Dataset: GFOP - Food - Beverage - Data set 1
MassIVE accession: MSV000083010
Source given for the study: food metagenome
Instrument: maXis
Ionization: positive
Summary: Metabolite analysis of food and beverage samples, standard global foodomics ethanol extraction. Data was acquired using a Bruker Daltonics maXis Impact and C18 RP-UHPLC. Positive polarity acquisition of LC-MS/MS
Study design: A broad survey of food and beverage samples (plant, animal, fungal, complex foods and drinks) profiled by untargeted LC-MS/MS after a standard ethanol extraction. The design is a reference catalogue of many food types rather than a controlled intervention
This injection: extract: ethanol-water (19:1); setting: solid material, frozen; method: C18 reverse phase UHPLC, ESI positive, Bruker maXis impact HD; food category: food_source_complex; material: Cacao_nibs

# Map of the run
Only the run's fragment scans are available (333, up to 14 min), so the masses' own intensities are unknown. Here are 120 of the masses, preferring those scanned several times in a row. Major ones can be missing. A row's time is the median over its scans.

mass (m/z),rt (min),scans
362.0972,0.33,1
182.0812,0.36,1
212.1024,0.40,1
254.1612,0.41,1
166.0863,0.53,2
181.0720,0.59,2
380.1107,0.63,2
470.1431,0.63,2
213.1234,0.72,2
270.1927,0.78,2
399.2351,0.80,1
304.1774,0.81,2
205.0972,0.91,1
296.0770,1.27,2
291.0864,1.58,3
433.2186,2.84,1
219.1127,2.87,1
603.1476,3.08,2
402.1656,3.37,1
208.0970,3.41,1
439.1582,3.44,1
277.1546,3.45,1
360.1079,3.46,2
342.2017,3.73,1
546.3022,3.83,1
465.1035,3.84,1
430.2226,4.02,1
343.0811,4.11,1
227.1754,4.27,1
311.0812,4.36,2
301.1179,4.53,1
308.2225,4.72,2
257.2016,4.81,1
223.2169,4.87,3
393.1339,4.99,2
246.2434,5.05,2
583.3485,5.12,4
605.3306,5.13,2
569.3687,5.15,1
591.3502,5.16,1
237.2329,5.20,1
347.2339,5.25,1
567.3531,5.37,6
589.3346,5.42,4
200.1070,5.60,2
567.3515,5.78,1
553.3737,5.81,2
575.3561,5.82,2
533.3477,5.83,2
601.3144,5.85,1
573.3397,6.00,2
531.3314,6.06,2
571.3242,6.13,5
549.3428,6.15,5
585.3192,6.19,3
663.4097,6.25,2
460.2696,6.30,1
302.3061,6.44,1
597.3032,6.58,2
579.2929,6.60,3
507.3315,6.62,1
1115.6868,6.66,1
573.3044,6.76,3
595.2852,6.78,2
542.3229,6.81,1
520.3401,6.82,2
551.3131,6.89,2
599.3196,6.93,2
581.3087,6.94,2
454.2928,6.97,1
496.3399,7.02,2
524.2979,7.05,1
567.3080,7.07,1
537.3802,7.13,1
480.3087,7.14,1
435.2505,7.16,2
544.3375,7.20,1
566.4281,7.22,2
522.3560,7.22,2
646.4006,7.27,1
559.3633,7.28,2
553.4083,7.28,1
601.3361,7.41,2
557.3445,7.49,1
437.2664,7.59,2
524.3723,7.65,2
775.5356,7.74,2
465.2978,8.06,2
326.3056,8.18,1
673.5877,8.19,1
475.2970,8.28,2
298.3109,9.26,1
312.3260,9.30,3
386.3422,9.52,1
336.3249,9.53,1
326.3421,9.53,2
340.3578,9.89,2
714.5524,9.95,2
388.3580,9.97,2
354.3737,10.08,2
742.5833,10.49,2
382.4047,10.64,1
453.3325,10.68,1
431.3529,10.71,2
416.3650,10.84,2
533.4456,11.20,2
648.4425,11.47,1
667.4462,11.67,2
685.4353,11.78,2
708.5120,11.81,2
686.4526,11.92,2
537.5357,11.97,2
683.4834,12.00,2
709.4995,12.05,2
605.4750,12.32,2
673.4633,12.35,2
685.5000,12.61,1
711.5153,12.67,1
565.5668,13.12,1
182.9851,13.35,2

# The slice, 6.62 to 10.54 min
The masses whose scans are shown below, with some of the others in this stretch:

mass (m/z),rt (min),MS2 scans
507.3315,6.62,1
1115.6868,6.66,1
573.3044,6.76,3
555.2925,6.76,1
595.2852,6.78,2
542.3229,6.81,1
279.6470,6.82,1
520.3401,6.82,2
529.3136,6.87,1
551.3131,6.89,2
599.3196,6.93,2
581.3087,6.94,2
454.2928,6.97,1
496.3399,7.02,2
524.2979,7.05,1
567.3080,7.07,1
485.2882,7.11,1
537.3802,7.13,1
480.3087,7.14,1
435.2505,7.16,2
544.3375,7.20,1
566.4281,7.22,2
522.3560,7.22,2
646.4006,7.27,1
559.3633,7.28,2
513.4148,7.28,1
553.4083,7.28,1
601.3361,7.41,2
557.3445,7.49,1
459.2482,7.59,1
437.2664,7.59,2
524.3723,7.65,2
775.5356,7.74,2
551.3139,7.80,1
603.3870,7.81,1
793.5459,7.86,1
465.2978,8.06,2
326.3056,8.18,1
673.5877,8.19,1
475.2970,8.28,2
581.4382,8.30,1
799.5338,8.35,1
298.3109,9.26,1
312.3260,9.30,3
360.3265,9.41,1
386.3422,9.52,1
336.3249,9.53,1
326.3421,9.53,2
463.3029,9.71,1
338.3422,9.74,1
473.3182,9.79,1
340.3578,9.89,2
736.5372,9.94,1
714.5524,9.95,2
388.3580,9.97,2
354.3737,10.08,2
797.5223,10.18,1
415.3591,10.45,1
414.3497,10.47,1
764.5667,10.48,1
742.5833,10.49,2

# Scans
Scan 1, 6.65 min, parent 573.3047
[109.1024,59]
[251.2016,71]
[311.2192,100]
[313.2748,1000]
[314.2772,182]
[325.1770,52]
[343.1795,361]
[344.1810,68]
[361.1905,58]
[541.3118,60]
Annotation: Likely the lipid LPI 16:0 (C25H49O12P, [M+H]+). A better scan would help confirm this. Estimated probability 0.81.
Assigned peaks:
325.1770 C14H30O6P+
313.2748 C19H37O3+

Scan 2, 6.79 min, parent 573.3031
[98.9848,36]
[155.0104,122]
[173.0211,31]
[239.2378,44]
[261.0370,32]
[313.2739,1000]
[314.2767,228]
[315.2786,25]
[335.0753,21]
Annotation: Likely the lipid LPI 16:0 (C25H49O12P, [M+H]+). Estimated probability 0.90.
Assigned peaks:
313.2739 C19H37O3+
239.2378 C16H31O+
155.0104 C3H8O5P+

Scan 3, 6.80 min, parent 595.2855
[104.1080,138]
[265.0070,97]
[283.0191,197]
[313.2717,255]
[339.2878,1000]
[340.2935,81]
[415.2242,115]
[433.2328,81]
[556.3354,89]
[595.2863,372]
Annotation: Elutes with scan 1, and together they fit one molecule, C25H49O12P, as [M+H]+ there and [M+Na]+ here. A weak lead: LPI 16:0, C25H49O12P, [M+Na]+. Estimated probability 0.57.
Assigned peaks:
595.2863 precursor
433.2328 C19H39NaO7P+
339.2878 C19H40NaO3+
283.0191 C6H13NaO9P+

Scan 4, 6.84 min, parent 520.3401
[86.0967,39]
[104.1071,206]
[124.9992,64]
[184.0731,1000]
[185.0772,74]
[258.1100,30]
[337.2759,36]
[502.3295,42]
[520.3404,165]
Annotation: Level 3: LPC 18:2 | C26H50NO7P | [M+H]+.
Assigned peaks:
520.3404 precursor
502.3295 C26H49NO6P+ (loss of H2O)
184.0731 C5H15NO4P+
124.9992 C2H6O4P+
104.1071 C5H14NO+

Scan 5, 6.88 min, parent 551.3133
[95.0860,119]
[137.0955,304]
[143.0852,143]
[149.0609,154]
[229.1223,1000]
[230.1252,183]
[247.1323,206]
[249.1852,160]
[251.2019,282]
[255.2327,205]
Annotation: Low-mass fragments fit 143.0852 C11H11+, 95.0860 C7H11+. No confident formula. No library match.

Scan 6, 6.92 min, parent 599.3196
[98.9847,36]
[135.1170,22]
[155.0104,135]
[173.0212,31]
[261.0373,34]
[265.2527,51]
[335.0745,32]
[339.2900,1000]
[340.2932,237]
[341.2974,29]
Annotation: C27H52O12P+; most likely C27H51O12P as [M+H]+. No structure assigned. Estimated probability 0.99. Likely class: Glycerophospholipids.
Assigned peaks:
339.2900 C21H39O3+
265.2527 C18H33O+
155.0104 C3H8O5P+

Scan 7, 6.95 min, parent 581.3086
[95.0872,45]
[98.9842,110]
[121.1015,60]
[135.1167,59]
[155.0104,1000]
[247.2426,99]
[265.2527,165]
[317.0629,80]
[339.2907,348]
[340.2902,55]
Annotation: Appears at about the same time as scan 6, and together they fit one molecule, C27H51O12P, as [M+H]+ there and [M+H-H2O]+ here. A weak lead: LPI 18:1, C27H51O12P, [M+H-H2O]+. Estimated probability 0.54.
Assigned peaks:
317.0629 C9H18O10P+
265.2527 C18H33O+
247.2426 C18H31+
155.0104 C3H8O5P+
135.1167 C10H15+
121.1015 C9H13+
98.9842 H4O4P+

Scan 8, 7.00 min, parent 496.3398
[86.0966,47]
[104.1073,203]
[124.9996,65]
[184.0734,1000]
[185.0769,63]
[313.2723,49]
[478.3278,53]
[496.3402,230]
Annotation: Lipid: LPC 16:0 (C24H50NO7P, [M+H]+).
Assigned peaks:
496.3402 precursor
478.3278 C24H49NO6P+ (loss of H2O)
184.0734 C5H15NO4P+
124.9996 C2H6O4P+
104.1073 C5H14NO+
86.0966 C5H12N+

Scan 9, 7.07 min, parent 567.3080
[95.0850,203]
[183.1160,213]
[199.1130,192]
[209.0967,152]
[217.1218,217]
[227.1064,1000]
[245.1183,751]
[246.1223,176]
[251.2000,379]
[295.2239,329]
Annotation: Low-mass fragments fit 95.0850 C7H11+. No confident formula. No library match.

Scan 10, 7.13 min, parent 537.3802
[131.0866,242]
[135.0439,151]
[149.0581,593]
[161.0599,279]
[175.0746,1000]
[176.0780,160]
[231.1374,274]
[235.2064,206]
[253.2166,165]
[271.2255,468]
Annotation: No confident formula. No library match.

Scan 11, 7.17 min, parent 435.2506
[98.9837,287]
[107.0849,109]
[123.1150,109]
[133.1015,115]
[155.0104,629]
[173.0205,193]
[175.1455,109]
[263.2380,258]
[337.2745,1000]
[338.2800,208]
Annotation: A weak lead: LPA 18:2, C21H39O7P, [M+H]+. Estimated probability 0.57.
Assigned peaks:
337.2745 C21H37O3+ (loss of H3PO4)
173.0205 C3H10O6P+
155.0104 C3H8O5P+
133.1015 C10H13+
107.0849 C8H11+
98.9837 H4O4P+

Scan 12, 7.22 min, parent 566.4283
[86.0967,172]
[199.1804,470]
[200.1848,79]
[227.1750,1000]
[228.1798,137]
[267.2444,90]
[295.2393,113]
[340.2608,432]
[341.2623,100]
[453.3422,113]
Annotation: C30H56N5O5+; most likely C30H55N5O5 as [M+H]+. No structure assigned. Estimated probability 0.99. Likely class: Carboxylic acids and derivatives.
Assigned peaks:
453.3422 C24H45N4O4+
227.1750 C12H23N2O2+
199.1804 C11H23N2O+
86.0967 C5H12N+
Possible structures for C30H55N5O5 [M+H]+ (probability):
CC(C)CC1NC(=O)C(CC(C)C)NC(=O)C(CC(C)C)NC(=O)C(CC(C)C)NC(=O)C(CC(C)C)NC1=O, p=19%
Viscumamide, CCC(C)C1NC(=O)C(CC(C)C)NC(=O)C(C(C)CC)NC(=O)C(CC(C)C)NC(=O)C(CC(C)C)NC1=O, p=13%
Clavatustide C, CCC(C)C1NC(=O)C(CC(C)C)NC(=O)C(CC(C)C)NC(=O)C(CC(C)C)NC(=O)C(C(C)CC)NC1=O, p=7%
Cyclo-(L-Ile-Leu-Leu-Leu-Leu), CCC(C)C1NC(=O)C(CC(C)C)NC(=O)C(CC(C)C)NC(=O)C(CC(C)C)NC(=O)C(CC(C)C)NC1=O, p=7%
none of these, p=54%

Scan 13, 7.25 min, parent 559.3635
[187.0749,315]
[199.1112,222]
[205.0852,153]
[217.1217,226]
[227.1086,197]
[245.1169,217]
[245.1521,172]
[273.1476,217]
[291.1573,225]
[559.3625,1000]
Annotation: Tentative composition C33H51O7+. Estimated probability 0.67.
Assigned peaks:
559.3625 precursor
273.1476 C17H21O3+
245.1169 C15H17O3+
217.1217 C14H17O2+
205.0852 C12H13O3+
199.1112 C14H15O+
187.0749 C12H11O2+

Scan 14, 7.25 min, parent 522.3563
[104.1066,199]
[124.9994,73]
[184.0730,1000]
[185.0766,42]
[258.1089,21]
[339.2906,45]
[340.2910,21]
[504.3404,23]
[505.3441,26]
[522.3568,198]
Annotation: Fragments are those of a lysophosphatidylcholine. Mass fits LPC 18:1, C26H52NO7P, as [M+H]+. Double-bond position and branching are not determined.
Assigned peaks:
522.3568 precursor
184.0730 C5H15NO4P+
124.9994 C2H6O4P+
104.1066 C5H14NO+

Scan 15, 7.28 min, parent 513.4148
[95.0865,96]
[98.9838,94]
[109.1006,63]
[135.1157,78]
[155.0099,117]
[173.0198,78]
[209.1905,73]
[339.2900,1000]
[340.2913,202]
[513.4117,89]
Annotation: Low-mass fragments fit 109.1006 C8H13+. Tentative formulas, best first: C30H57O6+, score 0.38. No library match.

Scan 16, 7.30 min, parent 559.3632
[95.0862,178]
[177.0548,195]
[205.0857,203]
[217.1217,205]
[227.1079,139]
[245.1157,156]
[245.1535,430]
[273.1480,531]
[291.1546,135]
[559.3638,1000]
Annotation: Tentative composition C33H51O7+. Estimated probability 0.67.
Assigned peaks:
559.3638 precursor
273.1480 C17H21O3+
245.1535 C16H21O2+
217.1217 C14H17O2+
205.0857 C12H13O3+
177.0548 C10H9O3+
95.0862 C7H11+

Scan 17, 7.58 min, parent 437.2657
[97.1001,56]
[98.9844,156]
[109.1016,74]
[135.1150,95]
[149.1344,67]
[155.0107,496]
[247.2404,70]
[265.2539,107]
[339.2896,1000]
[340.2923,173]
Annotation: LPA 18:1, C21H41O7P, [M+H]+ (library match). Class: lysophosphatidic acid.
Assigned peaks:
339.2896 C21H39O3+ (loss of H3PO4)
155.0107 C3H8O5P+
109.1016 C8H13+
98.9844 H4O4P+

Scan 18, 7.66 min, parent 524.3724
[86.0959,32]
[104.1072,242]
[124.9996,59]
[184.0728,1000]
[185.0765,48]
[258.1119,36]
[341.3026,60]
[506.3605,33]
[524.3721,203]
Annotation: LPC 18:0, C26H54NO7P, [M+H]+; lysophosphatidylcholine by its class-specific fragments.
Assigned peaks:
524.3721 precursor
184.0728 C5H15NO4P+
124.9996 C2H6O4P+
104.1072 C5H14NO+

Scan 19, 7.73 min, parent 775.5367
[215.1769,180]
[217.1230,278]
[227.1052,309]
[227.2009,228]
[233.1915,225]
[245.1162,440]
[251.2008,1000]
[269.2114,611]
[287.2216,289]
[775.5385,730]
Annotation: No confident formula. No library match.

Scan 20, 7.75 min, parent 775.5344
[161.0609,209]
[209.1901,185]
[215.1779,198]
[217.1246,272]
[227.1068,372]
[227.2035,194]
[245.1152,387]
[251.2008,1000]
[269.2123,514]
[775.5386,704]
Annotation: No confident formula. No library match.

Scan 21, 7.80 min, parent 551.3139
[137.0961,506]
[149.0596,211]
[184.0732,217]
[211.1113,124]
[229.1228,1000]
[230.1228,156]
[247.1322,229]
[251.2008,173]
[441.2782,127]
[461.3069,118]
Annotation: Low-mass fragments fit 137.0961 C9H13O+. No confident formula. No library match.

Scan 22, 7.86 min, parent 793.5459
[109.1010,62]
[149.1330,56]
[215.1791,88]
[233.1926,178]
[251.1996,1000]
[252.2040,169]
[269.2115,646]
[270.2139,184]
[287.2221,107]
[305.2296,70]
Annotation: Tentative composition C45H77O11+. Estimated probability 0.73. Likely class: Macrolides and analogues.
Assigned peaks:
287.2221 C16H31O4+
269.2115 C16H29O3+
251.1996 C16H27O2+
215.1791 C16H23+
149.1330 C11H17+
109.1010 C8H13+

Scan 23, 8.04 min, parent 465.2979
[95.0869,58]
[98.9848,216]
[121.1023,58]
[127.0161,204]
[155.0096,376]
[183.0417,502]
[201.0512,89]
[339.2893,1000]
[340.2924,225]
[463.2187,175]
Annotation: C23H46O7P+; most likely C23H45O7P as [M+H]+. No structure assigned. Estimated probability 0.97. Likely class: Glycerophospholipids.
Assigned peaks:
339.2893 C21H39O3+
183.0417 C5H12O5P+
155.0096 C3H8O5P+
127.0161 C2H8O4P+
98.9848 H4O4P+
Possible structures for C23H45O7P [M+H]+ (probability):
CCCCCCCCC=CCCCCCCCC(=O)OCC(O)COP(=O)(O)OCC, p=48%
CCCCCCCCC=CCCCCCCCC(=O)OCC(O)COP(=O)(OC)OC, p=19%
none of these, p=33%

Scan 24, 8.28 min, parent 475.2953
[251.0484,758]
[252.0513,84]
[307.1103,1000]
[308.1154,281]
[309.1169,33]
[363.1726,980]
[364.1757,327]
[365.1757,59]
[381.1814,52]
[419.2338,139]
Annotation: C28H44O4P+; most likely C28H43O4P as [M+H]+. No structure assigned. Estimated probability 0.90. Likely class: Organic phosphoric acids and derivatives.
Assigned peaks:
419.2338 C24H36O4P+ (loss of C4H8)
363.1726 C20H28O4P+
307.1103 C16H20O4P+

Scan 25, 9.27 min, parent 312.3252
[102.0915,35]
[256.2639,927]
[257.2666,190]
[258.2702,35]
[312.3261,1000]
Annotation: Tentatively N-ethyloctadecanamide, CCCCCCCCCCCCCCCCCC(=O)NCC or a related isomer (C20H41NO, [M+H]+). Estimated probability 0.52.
Assigned peaks:
312.3261 precursor
256.2639 C16H34NO+ (loss of C4H8)

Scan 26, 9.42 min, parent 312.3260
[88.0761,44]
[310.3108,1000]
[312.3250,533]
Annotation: The ion is C20H42NO+.

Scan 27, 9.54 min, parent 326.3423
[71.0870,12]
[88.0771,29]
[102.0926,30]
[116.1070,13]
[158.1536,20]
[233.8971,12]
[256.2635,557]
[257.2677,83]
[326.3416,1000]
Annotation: Likely amylamine-C16:0, CCCCCCCCCCCCCCCC(=O)NCCCCC or a close isomer (C21H43NO, [M+H]+). A better scan would help confirm this. Estimated probability 0.75.
Assigned peaks:
326.3416 precursor
256.2635 C16H34NO+ (loss of C5H10)
Possible structures for C21H43NO [M+H]+ (probability):
amylamine-C16:0, CCCCCCCCCCCCCCCC(=O)NCCCCC, p=11%
N-decylundecanamide, CCCCCCCCCCNC(=O)CCCCCCCCCC, p=3%
N-pentan-3-ylhexadecanamide, CCCCCCCCCCCCCCCC(=O)NC(CC)CC, p=3%
none of these, p=83%

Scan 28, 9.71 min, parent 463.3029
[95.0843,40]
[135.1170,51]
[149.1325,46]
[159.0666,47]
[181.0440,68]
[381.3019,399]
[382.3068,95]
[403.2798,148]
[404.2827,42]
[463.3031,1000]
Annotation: The ion is C25H44NaO6+.

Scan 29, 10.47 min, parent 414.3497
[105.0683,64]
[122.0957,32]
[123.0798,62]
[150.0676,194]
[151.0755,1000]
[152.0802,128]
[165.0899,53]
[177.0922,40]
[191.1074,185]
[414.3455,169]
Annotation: Low-mass fragments fit 151.0755 C9H11O2+. Tentative formulas, best first: C24H49NO2P+, score 0.13. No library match.

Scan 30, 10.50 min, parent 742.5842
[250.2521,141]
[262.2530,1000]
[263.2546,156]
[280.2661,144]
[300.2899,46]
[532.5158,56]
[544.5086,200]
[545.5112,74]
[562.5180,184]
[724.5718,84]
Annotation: C42H80NO9+; most likely C42H79NO9 as [M+H]+. No structure assigned. Estimated probability 1.00. Likely class: Sphingolipids.
Assigned peaks:
724.5718 C42H78NO8+ (loss of H2O)
562.5180 C36H68NO3+
544.5086 C36H66NO2+
300.2899 C18H38NO2+
262.2530 C18H32N+
250.2521 C17H32N+

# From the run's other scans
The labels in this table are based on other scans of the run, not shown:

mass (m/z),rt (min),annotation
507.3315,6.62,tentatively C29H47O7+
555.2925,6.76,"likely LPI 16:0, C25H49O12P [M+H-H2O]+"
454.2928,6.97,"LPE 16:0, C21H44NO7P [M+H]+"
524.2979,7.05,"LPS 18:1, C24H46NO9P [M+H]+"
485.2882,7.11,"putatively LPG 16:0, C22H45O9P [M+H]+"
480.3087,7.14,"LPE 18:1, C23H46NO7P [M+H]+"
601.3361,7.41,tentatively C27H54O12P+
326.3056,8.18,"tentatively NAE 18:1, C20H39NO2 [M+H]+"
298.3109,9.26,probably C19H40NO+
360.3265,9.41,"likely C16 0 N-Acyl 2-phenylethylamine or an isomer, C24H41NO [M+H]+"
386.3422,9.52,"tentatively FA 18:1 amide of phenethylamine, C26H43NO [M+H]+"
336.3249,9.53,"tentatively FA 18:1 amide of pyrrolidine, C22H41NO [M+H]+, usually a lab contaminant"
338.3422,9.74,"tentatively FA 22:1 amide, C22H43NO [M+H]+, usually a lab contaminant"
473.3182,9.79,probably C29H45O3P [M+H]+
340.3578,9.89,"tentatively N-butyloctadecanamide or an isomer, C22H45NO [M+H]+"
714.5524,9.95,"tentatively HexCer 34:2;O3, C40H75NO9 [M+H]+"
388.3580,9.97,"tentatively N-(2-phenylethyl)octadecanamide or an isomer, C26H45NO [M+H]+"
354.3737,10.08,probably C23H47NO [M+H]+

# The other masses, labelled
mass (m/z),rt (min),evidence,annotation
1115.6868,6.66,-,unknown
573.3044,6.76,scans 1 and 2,"likely LPI 16:0, C25H49O12P [M+H]+"
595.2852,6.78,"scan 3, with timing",probably [M+Na]+ of the molecule that gives 573.3044 (likely LPI 16:0)
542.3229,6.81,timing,probably [M+Na]+ of the molecule that gives 520.3401 (LPC 18:2)
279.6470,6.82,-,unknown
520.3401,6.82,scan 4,"LPC 18:2, C26H50NO7P [M+H]+"
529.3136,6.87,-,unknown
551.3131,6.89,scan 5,unknown
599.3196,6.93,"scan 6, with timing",probably [M+H]+ of the molecule that gives 581.3087 (tentatively LPI 18:1)
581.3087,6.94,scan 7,"tentatively LPI 18:1, C27H51O12P [M+H-H2O]+"
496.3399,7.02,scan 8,"LPC 16:0, C24H50NO7P [M+H]+"
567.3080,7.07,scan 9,unknown
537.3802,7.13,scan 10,unknown
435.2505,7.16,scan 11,"tentatively LPA 18:2, C21H39O7P [M+H]+"
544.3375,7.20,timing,probably [M+Na]+ of the molecule that gives 522.3560 (LPC 18:1)
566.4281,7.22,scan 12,probably C30H55N5O5 [M+H]+
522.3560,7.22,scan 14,"LPC 18:1, C26H52NO7P [M+H]+"
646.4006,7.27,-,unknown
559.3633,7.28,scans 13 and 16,tentatively C33H51O7+
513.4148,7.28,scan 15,unknown
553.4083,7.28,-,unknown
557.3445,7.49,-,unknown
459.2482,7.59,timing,probably [M+Na]+ of the molecule that gives 437.2664 (putatively LPA 18:1)
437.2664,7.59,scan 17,"putatively LPA 18:1, C21H41O7P [M+H]+"
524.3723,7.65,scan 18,"LPC 18:0, C26H54NO7P [M+H]+"
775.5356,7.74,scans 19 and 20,unknown
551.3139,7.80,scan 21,unknown
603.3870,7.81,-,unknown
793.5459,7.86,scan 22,tentatively C45H77O11+
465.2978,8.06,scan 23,probably C23H45O7P [M+H]+
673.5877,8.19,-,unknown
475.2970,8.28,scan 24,probably C28H43O4P [M+H]+
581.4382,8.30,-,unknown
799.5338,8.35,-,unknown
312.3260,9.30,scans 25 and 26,"tentatively N-ethyloctadecanamide or an isomer, C20H41NO [M+H]+, usually a lab contaminant"
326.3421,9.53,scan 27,"likely amylamine-C16:0 or an isomer, C21H43NO [M+H]+, usually a lab contaminant"
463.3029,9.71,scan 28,probably C25H44NaO6+
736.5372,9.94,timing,probably [M+Na]+ of the molecule that gives 714.5524 (tentatively HexCer 34:2;O3)
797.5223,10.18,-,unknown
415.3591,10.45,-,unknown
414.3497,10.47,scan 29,unknown
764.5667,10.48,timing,probably [M+Na]+ of the molecule that gives 742.5833 (C42H79NO9)
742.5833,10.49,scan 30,probably C42H79NO9 [M+H]+

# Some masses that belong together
- At 6.76 min, 2 masses probably come from one molecule, likely LPI 16:0 (C25H49O12P): 573.3044 [M+H]+ and 595.2852 [M+Na]+.
- At 6.82 min, 2 masses probably come from one molecule, LPC 18:2 (C26H50NO7P): 520.3401 [M+H]+ and 542.3229 [M+Na]+.
- At 6.94 min, 2 masses probably come from one molecule, tentatively LPI 18:1 (C27H51O12P): 581.3087 [M+H-H2O]+ and 599.3196 [M+H]+.
- At 7.22 min, 2 masses probably come from one molecule, LPC 18:1 (C26H52NO7P): 522.3560 [M+H]+ and 544.3375 [M+Na]+.
- At 7.59 min, 2 masses probably come from one molecule, putatively LPA 18:1 (C21H41O7P): 437.2664 [M+H]+ and 459.2482 [M+Na]+.
- At 9.95 min, 2 masses probably come from one molecule, tentatively HexCer 34:2;O3 (C40H75NO9): 714.5524 [M+H]+ and 736.5372 [M+Na]+.
- At 10.49 min, 2 masses probably come from one molecule, C42H79NO9: 742.5833 [M+H]+ and 764.5667 [M+Na]+.